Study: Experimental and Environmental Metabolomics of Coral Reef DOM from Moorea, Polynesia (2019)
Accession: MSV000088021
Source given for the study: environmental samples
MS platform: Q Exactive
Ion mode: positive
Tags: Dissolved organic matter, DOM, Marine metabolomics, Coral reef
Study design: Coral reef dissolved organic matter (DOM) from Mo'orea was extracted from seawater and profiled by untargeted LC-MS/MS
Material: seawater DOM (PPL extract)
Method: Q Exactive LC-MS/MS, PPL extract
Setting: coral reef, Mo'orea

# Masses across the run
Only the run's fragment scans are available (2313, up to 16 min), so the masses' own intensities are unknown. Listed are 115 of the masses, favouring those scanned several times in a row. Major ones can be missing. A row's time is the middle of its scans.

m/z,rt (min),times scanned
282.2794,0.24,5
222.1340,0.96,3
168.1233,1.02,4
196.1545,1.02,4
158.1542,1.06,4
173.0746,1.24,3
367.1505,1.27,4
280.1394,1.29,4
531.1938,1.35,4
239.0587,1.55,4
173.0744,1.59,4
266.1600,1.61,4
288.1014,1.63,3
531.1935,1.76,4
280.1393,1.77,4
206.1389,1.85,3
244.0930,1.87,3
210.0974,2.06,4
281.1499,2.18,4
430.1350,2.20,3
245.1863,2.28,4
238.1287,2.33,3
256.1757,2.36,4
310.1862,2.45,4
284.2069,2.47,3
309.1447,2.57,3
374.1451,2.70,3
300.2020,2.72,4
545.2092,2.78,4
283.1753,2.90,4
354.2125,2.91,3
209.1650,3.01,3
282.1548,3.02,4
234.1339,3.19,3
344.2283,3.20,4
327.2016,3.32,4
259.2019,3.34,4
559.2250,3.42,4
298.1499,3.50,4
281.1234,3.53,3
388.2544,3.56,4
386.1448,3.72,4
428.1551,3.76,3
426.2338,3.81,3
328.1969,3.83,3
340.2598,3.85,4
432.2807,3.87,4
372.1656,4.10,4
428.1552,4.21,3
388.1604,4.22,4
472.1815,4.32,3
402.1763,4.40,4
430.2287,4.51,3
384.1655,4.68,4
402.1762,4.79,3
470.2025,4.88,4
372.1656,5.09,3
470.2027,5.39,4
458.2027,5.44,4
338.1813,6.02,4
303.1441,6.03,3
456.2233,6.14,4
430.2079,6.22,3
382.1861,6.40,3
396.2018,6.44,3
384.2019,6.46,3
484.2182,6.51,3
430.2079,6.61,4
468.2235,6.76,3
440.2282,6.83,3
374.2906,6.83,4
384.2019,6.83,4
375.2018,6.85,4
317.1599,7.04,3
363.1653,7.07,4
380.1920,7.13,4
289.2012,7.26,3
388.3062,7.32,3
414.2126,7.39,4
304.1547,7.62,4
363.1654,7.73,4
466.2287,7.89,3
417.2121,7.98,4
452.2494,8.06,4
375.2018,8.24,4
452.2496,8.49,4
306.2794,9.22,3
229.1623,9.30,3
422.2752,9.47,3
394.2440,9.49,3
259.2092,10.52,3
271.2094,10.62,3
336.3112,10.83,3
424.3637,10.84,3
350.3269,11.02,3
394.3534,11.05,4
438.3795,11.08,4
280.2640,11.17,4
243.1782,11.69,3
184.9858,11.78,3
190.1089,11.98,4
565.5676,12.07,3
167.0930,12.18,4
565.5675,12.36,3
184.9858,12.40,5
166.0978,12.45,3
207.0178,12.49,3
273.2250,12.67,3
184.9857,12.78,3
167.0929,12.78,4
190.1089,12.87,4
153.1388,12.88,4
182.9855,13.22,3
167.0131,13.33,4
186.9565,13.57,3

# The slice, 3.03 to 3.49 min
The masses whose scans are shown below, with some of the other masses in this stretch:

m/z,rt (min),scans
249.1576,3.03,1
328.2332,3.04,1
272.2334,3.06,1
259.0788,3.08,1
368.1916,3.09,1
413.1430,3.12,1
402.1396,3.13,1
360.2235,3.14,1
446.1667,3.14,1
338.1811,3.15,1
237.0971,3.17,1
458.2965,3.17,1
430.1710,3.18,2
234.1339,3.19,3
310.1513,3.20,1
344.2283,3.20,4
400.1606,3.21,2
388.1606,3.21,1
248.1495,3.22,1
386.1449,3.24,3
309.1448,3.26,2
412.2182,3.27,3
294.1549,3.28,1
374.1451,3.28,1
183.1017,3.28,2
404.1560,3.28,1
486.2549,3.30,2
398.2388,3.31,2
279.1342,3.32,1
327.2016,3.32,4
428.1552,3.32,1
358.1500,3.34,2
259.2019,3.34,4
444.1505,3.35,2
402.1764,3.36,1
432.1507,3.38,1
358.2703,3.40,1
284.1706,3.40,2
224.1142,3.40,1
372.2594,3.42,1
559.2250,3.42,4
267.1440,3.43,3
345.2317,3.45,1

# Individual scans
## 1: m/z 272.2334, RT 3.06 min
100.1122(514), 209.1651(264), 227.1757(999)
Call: Tentative composition C14H30N3O2+. A better scan would help confirm this. (p = 0.73).
Assigned peaks:
- 100.1122 = C6H14N+
- 209.1651 = C12H21N2O+
- 227.1757 = C12H23N2O2+ (loss of C2H7N)

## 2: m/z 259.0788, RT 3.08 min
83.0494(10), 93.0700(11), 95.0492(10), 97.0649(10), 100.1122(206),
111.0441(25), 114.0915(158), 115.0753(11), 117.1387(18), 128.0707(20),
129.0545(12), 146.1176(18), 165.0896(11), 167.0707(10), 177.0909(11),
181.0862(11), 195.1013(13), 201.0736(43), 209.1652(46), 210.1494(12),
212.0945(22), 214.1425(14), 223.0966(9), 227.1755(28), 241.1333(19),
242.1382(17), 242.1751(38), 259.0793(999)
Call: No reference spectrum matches. Formula: undetermined. Low-mass fragments fit 129.0545 C6H9O3+, 128.0707 C6H10NO2+, 115.0753 C6H11O2+, 97.0649 C6H9O+, 95.0492 C6H7O+, 93.0700 C7H9+.

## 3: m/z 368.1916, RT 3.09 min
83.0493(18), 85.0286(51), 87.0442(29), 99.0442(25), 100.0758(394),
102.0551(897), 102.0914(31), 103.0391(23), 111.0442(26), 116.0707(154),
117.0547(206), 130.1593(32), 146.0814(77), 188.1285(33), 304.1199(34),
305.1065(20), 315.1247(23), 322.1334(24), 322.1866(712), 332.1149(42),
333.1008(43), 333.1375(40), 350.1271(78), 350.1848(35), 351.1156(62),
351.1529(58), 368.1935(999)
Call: Likely formula C15H29NO9 ([M+H]+, ion C15H30NO9+). A better scan would help confirm this. (p = 0.76).
Assigned peaks:
- 85.0286 = C4H5O2+
- 100.0758 = C5H10NO+
- 102.0551 = C4H8NO2+
- 116.0707 = C5H10NO2+
- 117.0547 = C5H9O3+
- 146.0814 = C6H12NO3+
- 322.1866 = C14H28NO7+ (loss of CH2O2)
- 368.1935 = C15H30NO9+ precursor

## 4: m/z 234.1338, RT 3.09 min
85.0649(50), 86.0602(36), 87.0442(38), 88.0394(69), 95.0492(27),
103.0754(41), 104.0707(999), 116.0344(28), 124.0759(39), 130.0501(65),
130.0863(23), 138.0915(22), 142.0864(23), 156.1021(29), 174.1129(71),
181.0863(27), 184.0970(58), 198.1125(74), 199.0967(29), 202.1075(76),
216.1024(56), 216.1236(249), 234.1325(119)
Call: Ion formula C10H20NO5+; adduct and structure open. (p = 1.00).
Assigned peaks:
- 85.0649 = C5H9O+
- 88.0394 = C3H6NO2+
- 103.0754 = C5H11O2+
- 104.0707 = C4H10NO2+
- 130.0501 = C5H8NO3+
- 174.1129 = C8H16NO3+ (loss of C2H4O2)
- 184.0970 = C9H14NO3+
- 198.1125 = C10H16NO3+ (loss of 2 H2O)
- 202.1075 = C9H16NO4+ (loss of CH4O)
- 216.1236 = C10H18NO4+ (loss of H2O)
- 234.1325 = C10H20NO5+ precursor

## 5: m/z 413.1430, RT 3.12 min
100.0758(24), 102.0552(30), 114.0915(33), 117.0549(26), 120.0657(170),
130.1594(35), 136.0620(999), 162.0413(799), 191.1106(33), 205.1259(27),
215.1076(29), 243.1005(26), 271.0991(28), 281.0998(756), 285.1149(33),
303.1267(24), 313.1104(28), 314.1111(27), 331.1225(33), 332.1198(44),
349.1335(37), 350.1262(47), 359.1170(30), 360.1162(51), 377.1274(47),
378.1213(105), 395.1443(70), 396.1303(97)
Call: Likely N6-Threonylcarbamoyladenosine, CC(O)C(NC(=O)Nc1ncnc2c1ncn2C1OC(CO)C(O)C1O)C(=O)O (C15H20N6O8, [M+H]+). (p = 0.73). Likely class: Purine nucleosides.
Assigned peaks:
- 120.0657 = C4H10NO3+ (piece *NC(C(=O)O)C(C)O)
- 136.0620 = C5H6N5+ protonated adenine
- 162.0413 = C6H4N5O+
- 281.0998 = C10H13N6O4+ (piece *n1cnc2c(NC(=O)NC(C(=O)O)C(C)O)ncnc21)
- 332.1198 = C11H18N5O7+ (loss of C4H3NO)
- 360.1162 = C12H18N5O8+ (loss of C3H3N)
Chance of each structure for C15H20N6O8 [M+H]+:
- N6-Threonylcarbamoyladenosine, CC(O)C(NC(=O)Nc1ncnc2c1ncn2C1OC(CO)C(O)C1O)C(=O)O: 0.73
- something else: 0.27

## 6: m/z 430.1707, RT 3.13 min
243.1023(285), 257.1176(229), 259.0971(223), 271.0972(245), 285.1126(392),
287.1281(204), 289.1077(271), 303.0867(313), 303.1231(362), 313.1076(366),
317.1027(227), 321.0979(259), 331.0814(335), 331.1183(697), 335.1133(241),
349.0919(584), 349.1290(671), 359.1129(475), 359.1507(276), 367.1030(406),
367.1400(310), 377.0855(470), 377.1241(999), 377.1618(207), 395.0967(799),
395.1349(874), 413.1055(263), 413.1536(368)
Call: Likely formula C19H24O10 ([M+NH4]+, ion C19H28NO10+). (p = 0.99).
Assigned peaks:
- 257.1176 = C16H17O3+
- 271.0972 = C16H15O4+
- 285.1126 = C17H17O4+
- 287.1281 = C17H19O4+
- 289.1077 = C16H17O5+
- 303.0867 = C16H15O6+
- 303.1231 = C17H19O5+
- 313.1076 = C18H17O5+
- 317.1027 = C17H17O6+
- 321.0979 = C16H17O7+
- 331.0814 = C17H15O7+
- 331.1183 = C18H19O6+
- 335.1133 = C17H19O7+
- 349.0919 = C17H17O8+
- 349.1290 = C18H21O7+
- 359.1129 = C19H19O7+
- 367.1030 = C17H19O9+
- 367.1400 = C18H23O8+ (loss of CH5NO2)
- 377.1241 = C19H21O8+ (loss of 2 H2O + NH3)
- 395.1349 = C19H23O9+ (loss of H2O + NH3)

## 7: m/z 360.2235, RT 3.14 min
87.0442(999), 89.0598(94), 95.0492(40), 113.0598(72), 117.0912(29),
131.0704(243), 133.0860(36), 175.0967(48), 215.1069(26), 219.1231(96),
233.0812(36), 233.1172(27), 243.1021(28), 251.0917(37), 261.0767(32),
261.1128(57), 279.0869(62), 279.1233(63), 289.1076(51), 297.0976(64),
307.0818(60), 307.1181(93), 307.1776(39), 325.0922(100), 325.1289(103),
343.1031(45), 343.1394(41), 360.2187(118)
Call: Ion formula C14H34NO9+; adduct and structure open. Another ion of the same compound would help confirm this. (p = 0.93).
Assigned peaks:
- 87.0442 = C4H7O2+
- 89.0598 = C4H9O2+
- 95.0492 = C6H7O+
- 113.0598 = C6H9O2+
- 131.0704 = C6H11O3+
- 175.0967 = C8H15O4+

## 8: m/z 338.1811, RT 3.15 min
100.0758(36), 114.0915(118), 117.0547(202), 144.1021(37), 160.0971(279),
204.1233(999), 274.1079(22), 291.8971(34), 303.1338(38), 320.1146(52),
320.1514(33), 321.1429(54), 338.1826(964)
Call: Tentative composition C14H28NO8+. (p = 0.54).
Assigned peaks:
- 114.0915 = C6H12NO+
- 117.0547 = C5H9O3+
- 160.0971 = C7H14NO3+
- 204.1233 = C9H18NO4+
- 338.1826 = C14H28NO8+ precursor
Chance of each structure for C14H27NO8 [M+H]+:
- O=C(O)CCOCCOCCNCCOCCOCCC(=O)O: 0.12
- COC1OC(CCN2CC(O)C(O)C(CO)C2)C(O)C(O)C1O: 0.05
- COC1OC(CCN2CC(O)C(O)C(O)C2C)C(O)C(O)C1O: 0.03
- something else: 0.80

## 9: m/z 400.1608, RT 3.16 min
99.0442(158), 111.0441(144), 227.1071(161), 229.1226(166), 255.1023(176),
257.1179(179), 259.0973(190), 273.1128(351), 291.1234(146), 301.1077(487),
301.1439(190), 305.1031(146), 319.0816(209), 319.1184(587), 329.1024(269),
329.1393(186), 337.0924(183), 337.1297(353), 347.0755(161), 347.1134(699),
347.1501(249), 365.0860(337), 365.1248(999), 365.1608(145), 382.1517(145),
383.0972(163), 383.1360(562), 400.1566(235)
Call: Likely formula C18H22O9 ([M+NH4]+, ion C18H26NO9+). (p = 0.98).
Assigned peaks:
- 99.0442 = C5H7O2+
- 111.0441 = C6H7O2+
- 227.1071 = C15H15O2+
- 229.1226 = C15H17O2+
- 255.1023 = C16H15O3+
- 257.1179 = C16H17O3+
- 259.0973 = C15H15O4+
- 273.1128 = C16H17O4+
- 291.1234 = C16H19O5+
- 301.1077 = C17H17O5+
- 305.1031 = C16H17O6+
- 319.0816 = C16H15O7+
- 319.1184 = C17H19O6+
- 329.1024 = C18H17O6+
- 337.0924 = C16H17O8+
- 337.1297 = C17H21O7+ (loss of CH5NO2)
- 347.1134 = C18H19O7+ (loss of 2 H2O + NH3)
- 400.1566 = C18H26NO9+ precursor

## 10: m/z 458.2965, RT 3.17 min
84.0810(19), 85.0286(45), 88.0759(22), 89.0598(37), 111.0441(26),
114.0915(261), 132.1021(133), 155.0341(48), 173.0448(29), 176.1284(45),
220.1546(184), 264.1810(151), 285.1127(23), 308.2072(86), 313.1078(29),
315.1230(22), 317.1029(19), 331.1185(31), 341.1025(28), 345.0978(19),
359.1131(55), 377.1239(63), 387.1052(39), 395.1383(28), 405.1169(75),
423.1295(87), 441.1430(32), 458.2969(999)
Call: Tentative composition C20H44NO10+. (p = 0.68).
Assigned peaks:
- 84.0810 = C5H10N+
- 85.0286 = C4H5O2+
- 88.0759 = C4H10NO+
- 89.0598 = C4H9O2+
- 111.0441 = C6H7O2+
- 114.0915 = C6H12NO+
- 132.1021 = C6H14NO2+
- 155.0341 = C7H7O4+
- 173.0448 = C7H9O5+
- 176.1284 = C8H18NO3+
- 220.1546 = C10H22NO4+
- 264.1810 = C12H26NO5+
- 308.2072 = C14H30NO6+
- 458.2969 = C20H44NO10+ precursor

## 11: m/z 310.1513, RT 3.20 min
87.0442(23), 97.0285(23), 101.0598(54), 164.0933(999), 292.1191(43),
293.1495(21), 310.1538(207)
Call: Ion formula C13H20N5O4+; adduct and structure open. (p = 0.99).
Assigned peaks:
- 101.0598 = C5H9O2+
- 164.0933 = C7H10N5+
- 310.1538 = C13H20N5O4+ precursor

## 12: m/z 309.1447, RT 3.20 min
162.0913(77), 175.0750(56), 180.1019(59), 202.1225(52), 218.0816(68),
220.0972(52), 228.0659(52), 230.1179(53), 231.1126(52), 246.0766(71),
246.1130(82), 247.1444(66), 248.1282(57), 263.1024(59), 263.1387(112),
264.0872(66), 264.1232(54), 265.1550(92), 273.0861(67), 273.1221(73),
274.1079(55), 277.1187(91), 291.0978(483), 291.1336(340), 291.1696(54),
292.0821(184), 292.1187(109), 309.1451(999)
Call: Tentative composition C15H21N2O5+. A better scan would help confirm this. (p = 0.80).
Assigned peaks:
- 162.0913 = C10H12NO+
- 175.0750 = C11H11O2+
- 180.1019 = C10H14NO2+
- 202.1225 = C13H16NO+
- 218.0816 = C12H12NO3+ (loss of C3H9NO2)
- 220.0972 = C12H14NO3+ (loss of C3H7NO2)
- 228.0659 = C13H10NO3+
- 230.1179 = C14H16NO2+ (loss of CH5NO3)
- 231.1126 = C13H15N2O2+ (loss of C2H6O3)
- 246.0766 = C13H12NO4+
- 246.1130 = C14H16NO3+ (loss of CH5NO2)
- 247.1444 = C14H19N2O2+ (loss of CH2O3)
- 248.1282 = C14H18NO3+ (loss of CH3NO2)
- 263.1024 = C13H15N2O4+ (loss of C2H6O)
- 263.1387 = C14H19N2O3+ (loss of CH2O2)
- 264.0872 = C13H14NO5+ (loss of C2H7N)
- 264.1232 = C14H18NO4+ (loss of CH3NO)
- 265.1550 = C14H21N2O3+ (loss of CO2)
- 274.1079 = C15H16NO4+ (loss of H2O + NH3)
- 277.1187 = C14H17N2O4+ (loss of CH4O)
- 291.1336 = C15H19N2O4+ (loss of H2O)
- 292.1187 = C15H18NO5+ (loss of NH3)
- 309.1451 = C15H21N2O5+ precursor

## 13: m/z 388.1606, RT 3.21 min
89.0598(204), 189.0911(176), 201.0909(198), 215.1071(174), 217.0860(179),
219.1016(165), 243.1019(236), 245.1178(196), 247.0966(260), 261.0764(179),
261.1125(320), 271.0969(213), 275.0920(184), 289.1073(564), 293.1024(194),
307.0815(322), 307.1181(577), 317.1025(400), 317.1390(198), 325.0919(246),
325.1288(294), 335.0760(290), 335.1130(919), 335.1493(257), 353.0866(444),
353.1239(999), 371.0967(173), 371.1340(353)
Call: Likely formula C17H22O9 ([M+NH4]+, ion C17H26NO9+). (p = 0.98).
Assigned peaks:
- 89.0598 = C4H9O2+
- 189.0911 = C12H13O2+
- 201.0909 = C13H13O2+
- 215.1071 = C14H15O2+
- 219.1016 = C13H15O3+
- 243.1019 = C15H15O3+
- 245.1178 = C15H17O3+
- 247.0966 = C14H15O4+
- 261.0764 = C14H13O5+
- 261.1125 = C15H17O4+
- 271.0969 = C16H15O4+
- 275.0920 = C15H15O5+
- 289.1073 = C16H17O5+
- 293.1024 = C15H17O6+
- 307.0815 = C15H15O7+
- 307.1181 = C16H19O6+
- 317.1025 = C17H17O6+
- 325.0919 = C15H17O8+
- 325.1288 = C16H21O7+ (loss of CH5NO2)
- 335.1130 = C17H19O7+ (loss of 2 H2O + NH3)
- 353.1239 = C17H21O8+ (loss of H2O + NH3)
- 371.1340 = C17H23O9+ (loss of NH3)

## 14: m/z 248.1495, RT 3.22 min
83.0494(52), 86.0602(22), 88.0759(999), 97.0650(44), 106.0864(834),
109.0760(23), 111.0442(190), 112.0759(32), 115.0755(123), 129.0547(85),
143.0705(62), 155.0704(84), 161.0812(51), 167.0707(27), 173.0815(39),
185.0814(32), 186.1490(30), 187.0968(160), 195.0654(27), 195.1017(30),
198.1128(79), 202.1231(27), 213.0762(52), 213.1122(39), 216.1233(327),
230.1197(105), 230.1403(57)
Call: Ion formula C11H22NO5+; adduct and structure open. (p = 1.00).
Assigned peaks:
- 83.0494 = C5H7O+
- 88.0759 = C4H10NO+
- 97.0650 = C6H9O+
- 106.0864 = C4H12NO2+
- 111.0442 = C6H7O2+
- 115.0755 = C6H11O2+
- 129.0547 = C6H9O3+
- 143.0705 = C7H11O3+
- 155.0704 = C8H11O3+
- 161.0812 = C7H13O4+ (loss of C4H9NO)
- 187.0968 = C9H15O4+ (loss of C2H7NO)
- 198.1128 = C10H16NO3+
- 216.1233 = C10H18NO4+ (loss of CH4O)

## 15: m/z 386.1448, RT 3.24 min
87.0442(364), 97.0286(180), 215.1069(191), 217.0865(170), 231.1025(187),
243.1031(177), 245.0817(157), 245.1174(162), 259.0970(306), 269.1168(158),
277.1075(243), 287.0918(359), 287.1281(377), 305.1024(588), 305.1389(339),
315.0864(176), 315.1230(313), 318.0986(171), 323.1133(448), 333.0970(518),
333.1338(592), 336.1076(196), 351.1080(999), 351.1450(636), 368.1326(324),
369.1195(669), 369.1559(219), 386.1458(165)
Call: Likely formula C17H20O9 ([M+NH4]+, ion C17H24NO9+). (p = 0.95).
Assigned peaks:
- 87.0442 = C4H7O2+
- 97.0286 = C5H5O2+
- 215.1069 = C14H15O2+
- 217.0865 = C13H13O3+
- 231.1025 = C14H15O3+
- 245.0817 = C14H13O4+
- 245.1174 = C15H17O3+
- 259.0970 = C15H15O4+
- 277.1075 = C15H17O5+
- 287.0918 = C16H15O5+
- 305.1024 = C16H17O6+
- 315.0864 = C17H15O6+
- 318.0986 = C16H16NO6+
- 323.1133 = C16H19O7+ (loss of CH5NO2)
- 333.0970 = C17H17O7+ (loss of 2 H2O + NH3)
- 336.1076 = C16H18NO7+
- 351.1080 = C17H19O8+ (loss of H2O + NH3)
- 369.1195 = C17H21O9+ (loss of NH3)
- 386.1458 = C17H24NO9+ precursor

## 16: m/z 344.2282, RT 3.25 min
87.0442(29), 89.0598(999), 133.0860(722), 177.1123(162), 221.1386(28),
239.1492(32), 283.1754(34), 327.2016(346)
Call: C14H30O8, seen as [M+NH4]+; assigned to heptaethylene glycol, OCCOCCOCCOCCOCCOCCOCCO. (p = 0.96). Likely class: Organooxygen compounds.
Assigned peaks:
- 89.0598 = C4H9O2+ (piece *CCOCCO)
- 133.0860 = C6H13O3+ (piece *CCOCCOCCO)
- 177.1123 = C8H17O4+ (piece *CCOCCOCCOCCO)
- 327.2016 = C14H31O8+ (loss of NH3)
Chance of each structure for C14H30O8 [M+NH4]+:
- heptaethylene glycol, OCCOCCOCCOCCOCCOCCOCCO: 0.96
- something else: 0.04

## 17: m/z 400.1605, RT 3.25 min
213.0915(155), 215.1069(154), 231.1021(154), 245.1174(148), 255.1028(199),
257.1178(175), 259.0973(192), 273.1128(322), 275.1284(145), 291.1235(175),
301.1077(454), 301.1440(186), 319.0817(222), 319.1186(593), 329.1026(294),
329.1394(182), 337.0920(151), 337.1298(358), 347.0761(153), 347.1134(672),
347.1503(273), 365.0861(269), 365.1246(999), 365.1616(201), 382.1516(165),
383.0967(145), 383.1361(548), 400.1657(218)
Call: Likely formula C18H22O9 ([M+NH4]+, ion C18H26NO9+). (p = 0.98).
Assigned peaks:
- 213.0915 = C14H13O2+
- 215.1069 = C14H15O2+
- 231.1021 = C14H15O3+
- 245.1174 = C15H17O3+
- 255.1028 = C16H15O3+
- 257.1178 = C16H17O3+
- 259.0973 = C15H15O4+
- 273.1128 = C16H17O4+
- 275.1284 = C16H19O4+
- 291.1235 = C16H19O5+
- 301.1077 = C17H17O5+
- 319.0817 = C16H15O7+
- 319.1186 = C17H19O6+
- 329.1026 = C18H17O6+
- 337.0920 = C16H17O8+
- 347.1134 = C18H19O7+ (loss of 2 H2O + NH3)
- 365.1246 = C18H21O8+ (loss of H2O + NH3)

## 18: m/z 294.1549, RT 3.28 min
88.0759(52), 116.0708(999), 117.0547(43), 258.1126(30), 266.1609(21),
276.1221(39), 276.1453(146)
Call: Tentative composition C12H24NO7+. (p = 0.85).
Assigned peaks:
- 88.0759 = C4H10NO+
- 116.0708 = C5H10NO2+
- 117.0547 = C5H9O3+
- 276.1453 = C12H22NO6+ (loss of H2O)

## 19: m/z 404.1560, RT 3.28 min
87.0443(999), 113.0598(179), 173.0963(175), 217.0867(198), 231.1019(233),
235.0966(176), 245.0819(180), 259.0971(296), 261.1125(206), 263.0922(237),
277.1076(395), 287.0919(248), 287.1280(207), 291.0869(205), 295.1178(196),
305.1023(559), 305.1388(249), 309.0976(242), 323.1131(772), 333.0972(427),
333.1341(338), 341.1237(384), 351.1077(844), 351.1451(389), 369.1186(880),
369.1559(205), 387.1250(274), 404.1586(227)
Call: Likely formula C17H22O10 ([M+NH4]+, ion C17H26NO10+). (p = 0.98).
Assigned peaks:
- 87.0443 = C4H7O2+
- 113.0598 = C6H9O2+
- 173.0963 = C12H13O+
- 217.0867 = C13H13O3+
- 231.1019 = C14H15O3+
- 235.0966 = C13H15O4+
- 245.0819 = C14H13O4+
- 259.0971 = C15H15O4+
- 261.1125 = C15H17O4+
- 263.0922 = C14H15O5+
- 277.1076 = C15H17O5+
- 287.0919 = C16H15O5+
- 291.0869 = C15H15O6+
- 295.1178 = C15H19O6+
- 305.1023 = C16H17O6+
- 309.0976 = C15H17O7+
- 323.1131 = C16H19O7+
- 333.0972 = C17H17O7+
- 341.1237 = C16H21O8+ (loss of CH5NO2)
- 351.1077 = C17H19O8+ (loss of 2 H2O + NH3)
- 369.1186 = C17H21O9+ (loss of H2O + NH3)
- 404.1586 = C17H26NO10+ precursor

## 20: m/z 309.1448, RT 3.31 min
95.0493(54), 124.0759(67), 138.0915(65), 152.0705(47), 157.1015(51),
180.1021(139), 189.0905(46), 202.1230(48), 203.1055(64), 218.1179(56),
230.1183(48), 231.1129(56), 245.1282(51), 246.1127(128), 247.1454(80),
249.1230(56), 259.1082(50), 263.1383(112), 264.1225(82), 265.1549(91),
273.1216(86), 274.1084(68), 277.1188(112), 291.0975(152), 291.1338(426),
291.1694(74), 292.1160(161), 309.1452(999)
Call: Ion formula C15H21N2O5+; adduct and structure open. (p = 0.99).
Assigned peaks:
- 95.0493 = C6H7O+
- 124.0759 = C7H10NO+
- 138.0915 = C8H12NO+
- 152.0705 = C8H10NO2+
- 157.1015 = C12H13+
- 180.1021 = C10H14NO2+
- 189.0905 = C12H13O2+
- 202.1230 = C13H16NO+
- 218.1179 = C13H16NO2+ (loss of C2H5NO3)
- 230.1183 = C14H16NO2+ (loss of CH5NO3)
- 231.1129 = C13H15N2O2+ (loss of C2H6O3)
- 245.1282 = C14H17N2O2+ (loss of CH2O2 + H2O)
- 246.1127 = C14H16NO3+ (loss of CH5NO2)
- 249.1230 = C13H17N2O3+ (loss of C2H4O2)
- 259.1082 = C14H15N2O3+
- 264.1225 = C14H18NO4+ (loss of CH3NO)
- 265.1549 = C14H21N2O3+ (loss of CO2)
- 274.1084 = C15H16NO4+ (loss of H2O + NH3)
- 277.1188 = C14H17N2O4+ (loss of CH4O)
- 291.1338 = C15H19N2O4+ (loss of H2O)
- 309.1452 = C15H21N2O5+ precursor

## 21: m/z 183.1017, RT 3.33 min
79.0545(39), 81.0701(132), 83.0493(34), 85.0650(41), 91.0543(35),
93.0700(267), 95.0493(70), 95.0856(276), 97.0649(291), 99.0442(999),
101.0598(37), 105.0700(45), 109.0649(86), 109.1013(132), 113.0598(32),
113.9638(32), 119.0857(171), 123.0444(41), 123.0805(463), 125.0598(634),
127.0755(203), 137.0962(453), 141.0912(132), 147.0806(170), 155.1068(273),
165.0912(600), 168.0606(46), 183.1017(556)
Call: Ion formula C10H15O3+; adduct and structure open. (p = 1.00).
Assigned peaks:
- 81.0701 = C6H9+
- 85.0650 = C5H9O+ (loss of C5H6O2)
- 93.0700 = C7H9+ (loss of C3H6O3)
- 95.0493 = C6H7O+ (loss of C4H8O2)
- 95.0856 = C7H11+ (loss of C3H4O3)
- 97.0649 = C6H9O+ (loss of C4H6O2)
- 99.0442 = C5H7O2+ (loss of C5H8O)
- 105.0700 = C8H9+ (loss of C2H6O3)
- 109.0649 = C7H9O+ (loss of C3H6O2)
- 109.1013 = C8H13+ (loss of C2H2O3)
- 119.0857 = C9H11+ (loss of CH2O2 + H2O)
- 123.0444 = C7H7O2+ (loss of C3H8O)
- 123.0805 = C8H11O+ (loss of C2H4O2)
- 125.0598 = C7H9O2+ (loss of C3H6O)
- 127.0755 = C7H11O2+ (loss of C3H4O)
- 137.0962 = C9H13O+ (loss of CH2O2)
- 141.0912 = C8H13O2+ (loss of C2H2O)
- 147.0806 = C10H11O+ (loss of 2 H2O)
- 155.1068 = C9H15O2+ (loss of CO)
- 165.0912 = C10H13O2+ (loss of H2O)
- 183.1017 = C10H15O3+ precursor

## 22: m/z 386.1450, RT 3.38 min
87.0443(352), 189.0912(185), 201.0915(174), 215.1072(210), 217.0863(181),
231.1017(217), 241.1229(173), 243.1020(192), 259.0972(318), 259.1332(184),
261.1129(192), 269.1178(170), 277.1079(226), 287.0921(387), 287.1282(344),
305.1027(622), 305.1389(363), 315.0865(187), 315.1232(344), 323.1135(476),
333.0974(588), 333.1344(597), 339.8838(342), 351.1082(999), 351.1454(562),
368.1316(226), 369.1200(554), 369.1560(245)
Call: Likely formula C17H20O9 ([M+NH4]+, ion C17H24NO9+). (p = 0.95).
Assigned peaks:
- 87.0443 = C4H7O2+
- 189.0912 = C12H13O2+
- 201.0915 = C13H13O2+
- 215.1072 = C14H15O2+
- 217.0863 = C13H13O3+
- 231.1017 = C14H15O3+
- 241.1229 = C16H17O2+
- 243.1020 = C15H15O3+
- 259.0972 = C15H15O4+
- 259.1332 = C16H19O3+
- 261.1129 = C15H17O4+
- 277.1079 = C15H17O5+
- 287.0921 = C16H15O5+
- 305.1027 = C16H17O6+
- 315.0865 = C17H15O6+
- 323.1135 = C16H19O7+ (loss of CH5NO2)
- 333.0974 = C17H17O7+ (loss of 2 H2O + NH3)
- 351.1082 = C17H19O8+ (loss of H2O + NH3)

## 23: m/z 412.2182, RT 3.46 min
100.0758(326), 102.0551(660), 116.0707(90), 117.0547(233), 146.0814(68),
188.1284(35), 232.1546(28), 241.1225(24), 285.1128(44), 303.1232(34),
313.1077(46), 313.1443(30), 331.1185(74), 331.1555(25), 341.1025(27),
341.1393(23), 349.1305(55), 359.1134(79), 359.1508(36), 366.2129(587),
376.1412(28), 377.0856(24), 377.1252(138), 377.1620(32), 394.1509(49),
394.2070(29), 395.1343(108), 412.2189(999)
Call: Likely formula C17H33NO10 ([M+H]+, ion C17H34NO10+). (p = 0.94). Likely class: Carboxylic acids and derivatives.
Assigned peaks:
- 100.0758 = C5H10NO+
- 102.0551 = C4H8NO2+
- 116.0707 = C5H10NO2+
- 117.0547 = C5H9O3+
- 146.0814 = C6H12NO3+
- 188.1284 = C9H18NO3+
- 232.1546 = C11H22NO4+
- 366.2129 = C16H32NO8+ (loss of CH2O2)
- 394.2070 = C17H32NO9+ (loss of H2O)
- 412.2189 = C17H34NO10+ precursor

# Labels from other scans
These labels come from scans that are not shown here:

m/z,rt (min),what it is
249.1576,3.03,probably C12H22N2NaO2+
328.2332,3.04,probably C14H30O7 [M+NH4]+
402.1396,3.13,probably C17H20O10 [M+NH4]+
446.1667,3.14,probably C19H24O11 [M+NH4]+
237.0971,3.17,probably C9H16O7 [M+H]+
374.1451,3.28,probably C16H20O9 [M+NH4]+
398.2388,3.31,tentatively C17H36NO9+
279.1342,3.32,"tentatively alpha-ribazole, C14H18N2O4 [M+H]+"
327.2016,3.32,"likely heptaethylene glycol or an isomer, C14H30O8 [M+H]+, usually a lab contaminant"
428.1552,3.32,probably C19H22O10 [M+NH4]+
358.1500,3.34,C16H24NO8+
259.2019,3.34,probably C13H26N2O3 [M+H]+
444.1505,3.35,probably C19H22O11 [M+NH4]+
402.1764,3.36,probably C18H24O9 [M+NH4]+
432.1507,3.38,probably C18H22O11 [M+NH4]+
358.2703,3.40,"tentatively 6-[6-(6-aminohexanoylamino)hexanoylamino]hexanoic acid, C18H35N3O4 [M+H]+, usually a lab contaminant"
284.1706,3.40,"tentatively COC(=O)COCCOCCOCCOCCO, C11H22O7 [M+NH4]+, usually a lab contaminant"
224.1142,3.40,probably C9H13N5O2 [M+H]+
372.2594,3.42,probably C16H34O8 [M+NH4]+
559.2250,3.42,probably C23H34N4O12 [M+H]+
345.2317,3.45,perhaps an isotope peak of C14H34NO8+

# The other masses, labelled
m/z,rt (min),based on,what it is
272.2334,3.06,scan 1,tentatively C14H30N3O2+
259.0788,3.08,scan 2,unknown
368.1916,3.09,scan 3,"probably C15H29NO9 [M+H]+, in a PEG-type series, so probably a contaminant"
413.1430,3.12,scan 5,"likely N6-Threonylcarbamoyladenosine, C15H20N6O8 [M+H]+"
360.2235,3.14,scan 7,probably C14H34NO9+
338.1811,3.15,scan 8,"tentatively C14H28NO8+, in a PEG-type series, so probably a contaminant"
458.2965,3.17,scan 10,tentatively C20H44NO10+
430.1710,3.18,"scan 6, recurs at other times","probably C19H24O10 [M+NH4]+ (perhaps background, or a peak's tail)"
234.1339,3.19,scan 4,C10H20NO5+
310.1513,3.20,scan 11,C13H20N5O4+
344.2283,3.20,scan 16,"heptaethylene glycol, C14H30O8 [M+NH4]+, usually a lab contaminant"
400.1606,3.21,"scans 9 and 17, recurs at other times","probably C18H22O9 [M+NH4]+ (perhaps background, or a peak's tail)"
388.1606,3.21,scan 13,probably C17H22O9 [M+NH4]+
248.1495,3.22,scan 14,C11H22NO5+
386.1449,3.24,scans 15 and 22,probably C17H20O9 [M+NH4]+
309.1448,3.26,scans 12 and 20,tentatively C15H21N2O5+
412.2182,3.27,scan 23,"probably C17H33NO10 [M+H]+, in a PEG-type series, so probably a contaminant"
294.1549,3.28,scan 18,"tentatively C12H24NO7+, in a PEG-type series, so probably a contaminant"
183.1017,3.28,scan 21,C10H15O3+
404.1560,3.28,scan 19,probably C17H22O10 [M+NH4]+
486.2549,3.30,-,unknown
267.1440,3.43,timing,"probably [M+H]+ of the molecule that gives 284.1706 (tentatively COC(=O)COCCOCCOCCOCCO), usually a lab contaminant"

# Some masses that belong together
- At 3.40 min, 2 masses probably come from one molecule, tentatively COC(=O)COCCOCCOCCOCCO (C11H22O7), usually a lab contaminant: 284.1706 [M+NH4]+ and 267.1440 [M+H]+.